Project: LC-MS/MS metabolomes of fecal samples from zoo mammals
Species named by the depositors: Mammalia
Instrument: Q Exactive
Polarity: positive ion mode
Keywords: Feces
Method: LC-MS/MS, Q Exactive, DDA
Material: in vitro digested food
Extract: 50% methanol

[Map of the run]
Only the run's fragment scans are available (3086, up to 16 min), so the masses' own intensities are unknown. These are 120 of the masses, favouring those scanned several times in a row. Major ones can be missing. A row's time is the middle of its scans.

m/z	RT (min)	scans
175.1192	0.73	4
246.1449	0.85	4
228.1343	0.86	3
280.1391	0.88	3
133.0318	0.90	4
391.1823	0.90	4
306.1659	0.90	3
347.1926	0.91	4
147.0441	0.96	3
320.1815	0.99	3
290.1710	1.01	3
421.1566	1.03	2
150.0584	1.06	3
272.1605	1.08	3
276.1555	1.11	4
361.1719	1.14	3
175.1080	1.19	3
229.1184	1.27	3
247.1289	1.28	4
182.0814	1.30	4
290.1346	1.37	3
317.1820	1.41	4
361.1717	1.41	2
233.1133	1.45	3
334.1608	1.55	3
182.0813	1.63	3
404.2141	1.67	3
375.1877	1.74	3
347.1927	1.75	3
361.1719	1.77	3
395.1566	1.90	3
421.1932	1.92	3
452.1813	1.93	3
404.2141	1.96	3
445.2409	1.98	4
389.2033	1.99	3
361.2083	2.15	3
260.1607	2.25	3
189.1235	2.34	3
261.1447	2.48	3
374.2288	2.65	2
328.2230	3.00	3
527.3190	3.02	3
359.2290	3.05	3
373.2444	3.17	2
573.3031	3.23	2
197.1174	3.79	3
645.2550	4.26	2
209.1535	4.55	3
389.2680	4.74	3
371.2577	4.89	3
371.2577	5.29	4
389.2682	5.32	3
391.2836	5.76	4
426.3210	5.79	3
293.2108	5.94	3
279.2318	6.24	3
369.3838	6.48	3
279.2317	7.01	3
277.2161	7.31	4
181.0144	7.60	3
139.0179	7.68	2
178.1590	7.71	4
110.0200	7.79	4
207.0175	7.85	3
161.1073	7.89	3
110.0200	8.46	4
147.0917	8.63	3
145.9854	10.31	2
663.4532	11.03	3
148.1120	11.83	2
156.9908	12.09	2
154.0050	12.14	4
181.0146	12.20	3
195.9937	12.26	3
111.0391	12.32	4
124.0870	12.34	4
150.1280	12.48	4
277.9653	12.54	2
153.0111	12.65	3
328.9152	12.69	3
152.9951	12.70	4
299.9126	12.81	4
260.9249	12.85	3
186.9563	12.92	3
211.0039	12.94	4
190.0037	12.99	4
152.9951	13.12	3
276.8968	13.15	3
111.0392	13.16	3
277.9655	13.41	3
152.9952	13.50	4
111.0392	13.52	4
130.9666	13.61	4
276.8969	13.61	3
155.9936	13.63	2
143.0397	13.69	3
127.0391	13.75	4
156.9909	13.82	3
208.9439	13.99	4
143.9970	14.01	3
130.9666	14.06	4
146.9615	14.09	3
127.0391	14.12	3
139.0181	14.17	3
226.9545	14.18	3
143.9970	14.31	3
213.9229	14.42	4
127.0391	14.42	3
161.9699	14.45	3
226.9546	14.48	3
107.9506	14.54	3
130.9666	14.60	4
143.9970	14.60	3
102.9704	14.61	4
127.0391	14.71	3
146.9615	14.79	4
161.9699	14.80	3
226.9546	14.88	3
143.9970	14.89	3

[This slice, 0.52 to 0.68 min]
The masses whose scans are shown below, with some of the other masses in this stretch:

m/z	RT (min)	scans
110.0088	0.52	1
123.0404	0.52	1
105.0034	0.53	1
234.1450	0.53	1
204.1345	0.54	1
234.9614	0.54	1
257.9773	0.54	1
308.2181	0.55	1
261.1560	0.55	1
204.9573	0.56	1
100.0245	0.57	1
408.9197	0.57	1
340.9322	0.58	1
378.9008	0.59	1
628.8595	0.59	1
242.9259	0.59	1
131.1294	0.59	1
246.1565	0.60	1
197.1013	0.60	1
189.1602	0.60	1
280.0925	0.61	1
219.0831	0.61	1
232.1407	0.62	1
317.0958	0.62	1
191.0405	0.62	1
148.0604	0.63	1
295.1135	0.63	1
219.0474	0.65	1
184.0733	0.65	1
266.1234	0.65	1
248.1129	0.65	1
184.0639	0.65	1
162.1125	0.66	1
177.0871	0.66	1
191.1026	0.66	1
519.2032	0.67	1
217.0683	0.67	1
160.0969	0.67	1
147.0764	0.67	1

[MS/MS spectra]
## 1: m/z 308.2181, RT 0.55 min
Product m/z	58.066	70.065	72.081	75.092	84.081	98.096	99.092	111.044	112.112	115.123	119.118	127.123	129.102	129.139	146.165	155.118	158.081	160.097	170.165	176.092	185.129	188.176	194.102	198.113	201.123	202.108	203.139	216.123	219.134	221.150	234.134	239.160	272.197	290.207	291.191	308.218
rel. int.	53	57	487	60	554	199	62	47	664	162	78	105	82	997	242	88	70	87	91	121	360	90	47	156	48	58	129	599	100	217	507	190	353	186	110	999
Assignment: C13H30N3O5+; most likely C13H29N3O5 as [M+H]+. No structure assigned. Confidence 0.95. Likely class: Organooxygen compounds.
Peaks: 308.218 = C13H30N3O5+ (precursor) | 291.191 = C13H27N2O5+ loss of NH3 | 290.207 = C13H28N3O4+ loss of H2O | 272.197 = C13H26N3O3+ loss of 2 H2O | 239.160 = C9H23N2O5+ loss of C4H7N | 234.134 = C10H20NO5+ loss of C3H10N2 | 221.150 = C9H21N2O4+ loss of C4H9NO | 219.134 = C9H19N2O4+ loss of C4H11NO | 216.123 = C10H18NO4+ | 203.139 = C9H19N2O3+ loss of C4H11NO2 | 198.113 = C10H16NO3+ | 194.102 = C7H16NO5+ loss of C6H14N2 | 188.176 = C9H22N3O+ loss of C4H8O4 | 176.092 = C7H14NO4+ loss of C6H16N2O | 170.165 = C9H20N3+ loss of C4H10O5 | 160.097 = C7H14NO3+ loss of C6H16N2O2 | 158.081 = C7H12NO3+ | 155.118 = C8H15N2O+ | 146.165 = C7H20N3+ loss of C6H10O5 | 129.139 = C7H17N2+ loss of C6H13NO5 | 129.102 = C6H13N2O+ loss of C7H17NO4 | 127.123 = C7H15N2+ loss of C6H15NO5 | 119.118 = C5H15N2O+ loss of C8H15NO4 | 115.123 = C6H15N2+ loss of C7H15NO5 | 112.112 = C7H14N+ loss of C6H16N2O5 | 111.044 = C6H7O2+ | 99.092 = C5H11N2+ | 98.096 = C6H12N+ | 84.081 = C5H10N+ | 75.092 = C3H11N2+ | 72.081 = C4H10N+ | 70.065 = C4H8N+ | 58.066 = C3H8N+

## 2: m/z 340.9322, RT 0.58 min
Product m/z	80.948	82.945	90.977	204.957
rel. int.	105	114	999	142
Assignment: Likely inorganic or metal-containing ion. Confidence 0.80.

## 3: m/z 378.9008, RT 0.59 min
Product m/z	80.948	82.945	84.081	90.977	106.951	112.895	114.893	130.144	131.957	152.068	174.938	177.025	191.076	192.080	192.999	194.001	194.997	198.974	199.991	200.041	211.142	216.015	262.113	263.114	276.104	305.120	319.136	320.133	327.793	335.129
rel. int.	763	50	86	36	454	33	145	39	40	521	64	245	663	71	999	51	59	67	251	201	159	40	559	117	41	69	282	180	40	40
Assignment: Likely inorganic or metal-containing ion. A better scan would help confirm this. Confidence 0.77.

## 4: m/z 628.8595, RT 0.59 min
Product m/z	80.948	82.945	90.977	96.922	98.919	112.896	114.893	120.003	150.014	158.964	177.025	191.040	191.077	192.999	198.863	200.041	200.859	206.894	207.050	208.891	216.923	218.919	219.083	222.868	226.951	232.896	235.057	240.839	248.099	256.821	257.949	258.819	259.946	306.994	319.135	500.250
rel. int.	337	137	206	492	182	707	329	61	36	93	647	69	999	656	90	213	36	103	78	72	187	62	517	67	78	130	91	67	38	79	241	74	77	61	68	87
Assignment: Likely inorganic or metal-containing ion. A better scan would help confirm this. Confidence 0.76.

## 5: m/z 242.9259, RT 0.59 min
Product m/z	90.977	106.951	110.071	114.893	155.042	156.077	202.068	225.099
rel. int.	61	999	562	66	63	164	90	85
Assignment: Reads as salt cluster ion (C3H3O6Na3K+). Confidence 0.97.

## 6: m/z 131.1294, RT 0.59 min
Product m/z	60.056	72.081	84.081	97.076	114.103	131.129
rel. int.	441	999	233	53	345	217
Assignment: Agmatine, C5H14N4, [M+H]+, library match (level 2). SMILES N=C(N)NCCCCN.
Peaks: 131.129 = C5H15N4+ (precursor) | 114.103 = C5H12N3+ loss of NH3 | 72.081 = C4H10N+ loss of CH5N3

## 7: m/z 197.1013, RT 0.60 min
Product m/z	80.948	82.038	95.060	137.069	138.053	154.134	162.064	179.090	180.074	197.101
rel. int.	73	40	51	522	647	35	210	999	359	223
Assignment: C6H14N4O2, seen as [M+Na]+. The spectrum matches Arginine, N=C(N)NCCCC(N)C(=O)O (MSI level 2).
Peaks: 197.101 = C6H14N4NaO2+ (precursor) | 180.074 = C6H11N3NaO2+ loss of NH3 | 179.090 = C6H12N4NaO+ loss of H2O | 138.053 = C5H9NNaO2+ loss of CH5N3 | 137.069 = C5H10N2NaO+ loss of CH4N2O

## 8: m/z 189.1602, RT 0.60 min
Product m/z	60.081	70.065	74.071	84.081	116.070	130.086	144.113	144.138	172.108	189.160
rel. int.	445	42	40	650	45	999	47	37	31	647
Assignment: Putatively Nepsilon,nepsilon,nepsilon-trimethyllysine (C9H20N2O2, [M+H]+): C[N+](C)(C)CCCCC(N)C(=O)[O-].
Peaks: 189.160 = C9H21N2O2+ (precursor) | 144.138 = C8H18NO+ loss of CH3NO | 130.086 = C6H12NO2+ loss of C3H9N | 84.081 = C5H10N+ loss of C4H11NO2 | 60.081 = C3H10N+ protonated trimethylamine

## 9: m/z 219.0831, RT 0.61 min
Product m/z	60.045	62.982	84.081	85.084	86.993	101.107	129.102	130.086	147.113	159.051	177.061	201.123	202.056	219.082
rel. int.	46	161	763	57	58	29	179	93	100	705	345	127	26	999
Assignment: Appears at about the same time as scan 7, and together they fit one molecule, C6H14N4O2, as [M+Na]+ there and [M+2Na-H]+ here. Without that clue: Formula: undetermined. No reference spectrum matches.

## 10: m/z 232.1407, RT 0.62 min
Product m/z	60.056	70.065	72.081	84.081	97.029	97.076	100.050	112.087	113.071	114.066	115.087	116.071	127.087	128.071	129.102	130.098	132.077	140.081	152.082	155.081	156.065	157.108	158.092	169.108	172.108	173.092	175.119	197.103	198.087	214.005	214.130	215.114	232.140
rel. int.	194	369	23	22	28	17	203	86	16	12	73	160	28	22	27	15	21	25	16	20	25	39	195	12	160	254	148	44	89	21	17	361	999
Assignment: [M+H]+ of C8H17N5O3; a weak lead is Gly-Arg, N=C(N)NCCCC(NC(=O)CN)C(=O)O or something close to it. Confidence 0.64.
Peaks: 232.140 = C8H18N5O3+ (precursor) | 215.114 = C8H15N4O3+ loss of NH3 | 214.130 = C8H16N5O2+ loss of H2O | 197.103 = C8H13N4O2+ loss of H2O + NH3 | 175.119 = C6H15N4O2+ loss of C2H3NO | 173.092 = C7H13N2O3+ loss of CH5N3 | 172.108 = C7H14N3O2+ loss of CH4N2O | 158.092 = C6H12N3O2+ loss of C2H6N2O | 157.108 = C6H13N4O+ loss of C2H5NO2 | 155.081 = C7H11N2O2+ loss of CH7N3O | 152.082 = C7H10N3O+ | 140.081 = C6H10N3O+ loss of C2H8N2O2 | 132.077 = C4H10N3O2+ loss of C4H8N2O | 129.102 = C6H13N2O+ loss of C2H5N3O2 | 128.071 = C6H10NO2+ loss of C2H8N4O | 127.087 = C6H11N2O+ loss of C2H7N3O2 | 116.071 = C5H10NO2+ loss of C3H8N4O | 115.087 = C5H11N2O+ loss of C3H7N3O2 | 113.071 = C5H9N2O+ loss of C3H9N3O2 | 112.087 = C5H10N3+ loss of C3H8N2O3 | 100.050 = C3H6N3O+ loss of C5H12N2O2 | 97.076 = C5H9N2+ loss of C3H9N3O3 | 97.029 = C5H5O2+ loss of C3H13N5O | 84.081 = C5H10N+ loss of C3H8N4O3 | 72.081 = C4H10N+ loss of C4H8N4O3 | 70.065 = C4H8N+ loss of C4H10N4O3

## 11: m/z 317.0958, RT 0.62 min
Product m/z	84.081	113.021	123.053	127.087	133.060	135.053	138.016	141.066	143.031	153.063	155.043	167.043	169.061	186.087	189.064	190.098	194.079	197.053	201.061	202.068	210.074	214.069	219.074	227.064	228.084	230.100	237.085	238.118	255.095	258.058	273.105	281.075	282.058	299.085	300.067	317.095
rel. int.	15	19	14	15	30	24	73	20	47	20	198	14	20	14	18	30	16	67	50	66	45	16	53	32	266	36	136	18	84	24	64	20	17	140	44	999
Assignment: C10H18N2NaO8+; most likely C10H18N2O8 as [M+Na]+. No structure assigned. Confidence 0.96.
Peaks: 317.095 = C10H18N2NaO8+ (precursor) | 299.085 = C10H16N2NaO7+ loss of H2O | 273.105 = C9H18N2NaO6+ loss of CO2 | 258.058 = C8H13NNaO7+ loss of C2H5NO | 255.095 = C9H16N2NaO5+ loss of CH2O3 | 237.085 = C9H14N2NaO4+ loss of CH4O4 | 230.100 = C8H17NNaO5+ loss of C2HNO3 | 228.084 = C8H15NNaO5+ loss of C2H3NO3 | 227.064 = C7H12N2NaO5+ loss of C3H6O3 | 214.069 = C7H13NNaO5+ loss of C3H5NO3 | 210.074 = C8H13NNaO4+ loss of C2H5NO4 | 202.068 = C6H13NNaO5+ loss of C4H5NO3 | 201.061 = C5H13O8+ loss of C5H5N2Na | 197.053 = C6H10N2NaO4+ loss of C4H8O4 | 194.079 = C8H13NNaO3+ loss of C2H5NO5 | 169.061 = C7H9N2O3+ | 167.043 = C5H8N2NaO3+ loss of C5H10O5 | 155.043 = C4H8N2NaO3+ loss of C6H10O5 | 153.063 = C5H10N2NaO2+ loss of C5H8O6 | 143.031 = C4H8NaO4+ loss of C6H10N2O4 | 141.066 = C6H9N2O2+ loss of C4H9NaO6 | 138.016 = C4H5NNaO3+ loss of C6H13NO5 | 135.053 = C5H8N2NaO+ loss of C5H10O7 | 133.060 = C4H9N2O3+ loss of C6H9NaO5 | 127.087 = C6H11N2O+ loss of C4H7NaO7 | 123.053 = C4H8N2NaO+ loss of C6H10O7 | 113.021 = C3H6NaO3+ | 84.081 = C5H10N+
Possible structures for C10H18N2O8 [M+Na]+ (probability): NC(=O)CC(NC(C=O)C(O)C(O)C(O)CO)C(=O)O (in silico): 8% | NC(=O)CC(NC1OC(CO)C(O)C(O)C1O)C(=O)O: 7% | NC(=O)CC(NCC1(O)OCC(O)C(O)C1O)C(=O)O: 5% | NC(=O)CC(NC1C(O)OC(CO)C(O)C1O)C(=O)O (in silico): 4% | not listed: 76%

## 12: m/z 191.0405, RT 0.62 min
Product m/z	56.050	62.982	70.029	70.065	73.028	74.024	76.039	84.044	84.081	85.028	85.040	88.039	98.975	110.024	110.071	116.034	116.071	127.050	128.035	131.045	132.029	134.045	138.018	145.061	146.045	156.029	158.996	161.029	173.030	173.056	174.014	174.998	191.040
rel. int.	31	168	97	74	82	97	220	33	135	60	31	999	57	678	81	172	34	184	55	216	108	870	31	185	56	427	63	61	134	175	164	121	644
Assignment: Mass differences fit NH3 to 174.014, H2O to 173.030. By mass alone: 146.045 C5H8NO4+, 116.034 C4H6NO3+. Formula: undetermined. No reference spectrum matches.

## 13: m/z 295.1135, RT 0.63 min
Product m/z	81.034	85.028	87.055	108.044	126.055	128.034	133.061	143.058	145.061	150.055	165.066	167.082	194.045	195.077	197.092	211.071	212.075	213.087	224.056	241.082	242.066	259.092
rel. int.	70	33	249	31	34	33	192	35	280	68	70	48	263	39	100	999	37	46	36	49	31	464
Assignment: Appears at about the same time as scan 11, and together they fit one molecule, C10H18N2O8, as [M+Na]+ there and [M+H]+ here. The ion is then C10H19N2O8+.
Peaks: 259.092 = C10H15N2O6+ loss of 2 H2O | 241.082 = C10H13N2O5+ loss of 3 H2O | 213.087 = C9H13N2O4+ | 211.071 = C9H11N2O4+ | 197.092 = C9H13N2O3+ | 194.045 = C9H8NO4+ | 167.082 = C8H11N2O2+ | 165.066 = C8H9N2O2+ | 150.055 = C8H8NO2+ | 145.061 = C5H9N2O3+ loss of C5H10O5 | 133.061 = C4H9N2O3+ loss of C6H10O5 | 87.055 = C3H7N2O+ | 81.034 = C5H5O+
Possible structures for C10H18N2O8 [M+H]+ (probability): Fructose-asparagine, NC(=O)CC(NCC(=O)C(O)C(O)C(O)CO)C(=O)O: 31% | NC(=O)CC(NCC1(O)OCC(O)C(O)C1O)C(=O)O: 4% | NC(=O)CC(NC(C=O)C(O)C(O)C(O)CO)C(=O)O (in silico): 4% | not listed: 61%

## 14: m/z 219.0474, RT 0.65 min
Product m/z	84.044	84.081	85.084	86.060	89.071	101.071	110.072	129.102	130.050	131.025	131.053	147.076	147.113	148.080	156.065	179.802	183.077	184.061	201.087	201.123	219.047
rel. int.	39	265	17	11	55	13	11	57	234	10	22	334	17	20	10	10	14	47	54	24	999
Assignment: By mass alone: 84.044 C4H6NO+. Formula: undetermined. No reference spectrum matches.

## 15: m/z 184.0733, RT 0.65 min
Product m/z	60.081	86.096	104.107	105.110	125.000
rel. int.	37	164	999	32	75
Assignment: Composition C5H15NO4P+; not identified further. Confidence 0.99.
Peaks: 125.000 = C2H6O4P+ loss of C3H9N | 104.107 = C5H14NO+ loss of HPO3 | 86.096 = C5H12N+ loss of H3PO4

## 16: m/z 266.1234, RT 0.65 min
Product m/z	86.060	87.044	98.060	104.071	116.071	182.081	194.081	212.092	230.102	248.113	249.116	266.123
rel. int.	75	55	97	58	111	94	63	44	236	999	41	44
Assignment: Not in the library, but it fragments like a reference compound (O=CC(NCC(O)CO)C(O)C(O)C(O)CO) offset by +12.0000 = +C. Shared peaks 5, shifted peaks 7. Ion C10H20NO7+, neutral C10H19NO7. The link is tentative.
Peaks: 266.123 = C10H20NO7+ (precursor) | 248.113 = C10H18NO6+ loss of H2O | 230.102 = C10H16NO5+ loss of 2 H2O | 212.092 = C10H14NO4+ loss of 3 H2O | 194.081 = C10H12NO3+ | 182.081 = C9H12NO3+ | 116.071 = C5H10NO2+ loss of C5H10O5 | 104.071 = C4H10NO2+ loss of C6H10O5 | 98.060 = C5H8NO+ loss of C5H12O6 | 86.060 = C4H8NO+ loss of C6H12O6

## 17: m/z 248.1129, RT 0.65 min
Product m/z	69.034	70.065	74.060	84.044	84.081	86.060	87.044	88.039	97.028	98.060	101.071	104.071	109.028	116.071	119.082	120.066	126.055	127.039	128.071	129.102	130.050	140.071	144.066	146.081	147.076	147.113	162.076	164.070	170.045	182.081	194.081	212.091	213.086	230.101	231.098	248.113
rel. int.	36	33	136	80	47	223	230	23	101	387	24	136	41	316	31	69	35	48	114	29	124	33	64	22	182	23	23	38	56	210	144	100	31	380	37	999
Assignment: Composition C10H18NO6+; not identified further. Confidence 1.00.
Peaks: 248.113 = C10H18NO6+ (precursor) | 194.081 = C10H12NO3+ loss of 3 H2O | 182.081 = C9H12NO3+ | 170.045 = C7H8NO4+ | 164.070 = C9H10NO2+ | 162.076 = C6H12NO4+ loss of C4H6O2 | 146.081 = C6H12NO3+ loss of C4H6O3 | 144.066 = C6H10NO3+ loss of C4H8O3 | 140.071 = C7H10NO2+ loss of C3H8O4 | 130.050 = C5H8NO3+ loss of C5H10O3 | 128.071 = C6H10NO2+ loss of C4H8O4 | 127.039 = C6H7O3+ loss of C4H11NO3 | 126.055 = C6H8NO2+ loss of C4H10O4 | 120.066 = C4H10NO3+ loss of C6H8O3 | 116.071 = C5H10NO2+ loss of C5H8O4 | 109.028 = C6H5O2+ | 104.071 = C4H10NO2+ loss of C6H8O4 | 98.060 = C5H8NO+ loss of C5H10O5 | 97.028 = C5H5O2+ loss of C5H13NO4 | 88.039 = C3H6NO2+ loss of C7H12O4 | 87.044 = C4H7O2+ loss of C6H11NO4 | 86.060 = C4H8NO+ loss of C6H10O5 | 84.081 = C5H10N+ loss of C5H8O6 | 84.044 = C4H6NO+ loss of C6H12O5 | 74.060 = C3H8NO+ loss of C7H10O5 | 70.065 = C4H8N+ loss of C6H10O6 | 69.034 = C4H5O+ loss of C6H13NO5

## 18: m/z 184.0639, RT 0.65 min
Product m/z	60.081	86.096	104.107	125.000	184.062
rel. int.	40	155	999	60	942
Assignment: Mass differences fit SO3 to 104.107. By mass alone: 104.107 C5H14NO+, 86.096 C5H12N+. Ranked ion formulas (unconfirmed): C5H14NO4S+, score 0.40. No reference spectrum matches.

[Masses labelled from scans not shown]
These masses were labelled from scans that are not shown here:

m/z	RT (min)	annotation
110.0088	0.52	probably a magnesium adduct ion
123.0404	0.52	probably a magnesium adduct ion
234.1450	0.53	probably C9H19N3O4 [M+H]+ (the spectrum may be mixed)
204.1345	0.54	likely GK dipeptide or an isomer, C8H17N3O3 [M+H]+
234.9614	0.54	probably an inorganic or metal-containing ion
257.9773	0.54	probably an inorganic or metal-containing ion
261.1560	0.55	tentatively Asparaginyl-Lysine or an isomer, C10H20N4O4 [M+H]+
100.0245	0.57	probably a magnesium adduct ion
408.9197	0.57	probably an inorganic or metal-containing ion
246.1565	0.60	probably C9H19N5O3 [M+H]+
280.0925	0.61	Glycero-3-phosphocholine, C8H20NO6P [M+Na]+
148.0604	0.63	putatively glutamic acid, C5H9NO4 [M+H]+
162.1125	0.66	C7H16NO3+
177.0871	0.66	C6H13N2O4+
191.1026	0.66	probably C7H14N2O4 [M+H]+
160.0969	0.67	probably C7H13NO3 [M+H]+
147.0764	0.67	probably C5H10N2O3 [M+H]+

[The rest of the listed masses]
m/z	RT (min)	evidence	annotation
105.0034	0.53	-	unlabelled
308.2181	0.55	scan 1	probably C13H29N3O5 [M+H]+
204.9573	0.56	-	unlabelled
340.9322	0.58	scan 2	probably an inorganic or metal-containing ion
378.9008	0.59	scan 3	probably an inorganic or metal-containing ion
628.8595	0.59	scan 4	probably an inorganic or metal-containing ion
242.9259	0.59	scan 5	probably a salt cluster ion
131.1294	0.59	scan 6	putatively Agmatine, C5H14N4 [M+H]+
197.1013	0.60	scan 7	putatively Arginine, C6H14N4O2 [M+Na]+
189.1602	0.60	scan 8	putatively Nepsilon,nepsilon,nepsilon-trimethyllysine, C9H20N2O2 [M+H]+
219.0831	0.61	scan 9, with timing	probably [M+2Na-H]+ of the molecule that gives 197.1013 (putatively Arginine)
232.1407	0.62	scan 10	tentatively Gly-Arg or an isomer, C8H17N5O3 [M+H]+
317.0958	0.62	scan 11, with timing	probably [M+Na]+ of the molecule that gives 295.1135 (C10H18N2O8)
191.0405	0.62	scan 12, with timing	probably [M+2Na-H]+ of the molecule that gives 147.0764 (C5H10N2O3)
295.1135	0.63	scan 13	probably C10H18N2O8 [M+H]+
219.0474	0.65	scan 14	unlabelled
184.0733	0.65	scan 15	C5H15NO4P+
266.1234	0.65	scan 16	C10H20NO7+
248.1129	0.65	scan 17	C10H18NO6+
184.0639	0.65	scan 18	unlabelled
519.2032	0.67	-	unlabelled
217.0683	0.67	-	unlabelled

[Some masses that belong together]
- At 0.60 min, 2 masses probably come from one molecule, putatively Arginine (C6H14N4O2): 197.1013 [M+Na]+ and 219.0831 [M+2Na-H]+.
- At 0.63 min, 2 masses probably come from one molecule, C10H18N2O8: 295.1135 [M+H]+ and 317.0958 [M+Na]+.
- At 0.67 min, 2 masses probably come from one molecule, C5H10N2O3: 147.0764 [M+H]+ and 191.0405 [M+2Na-H]+.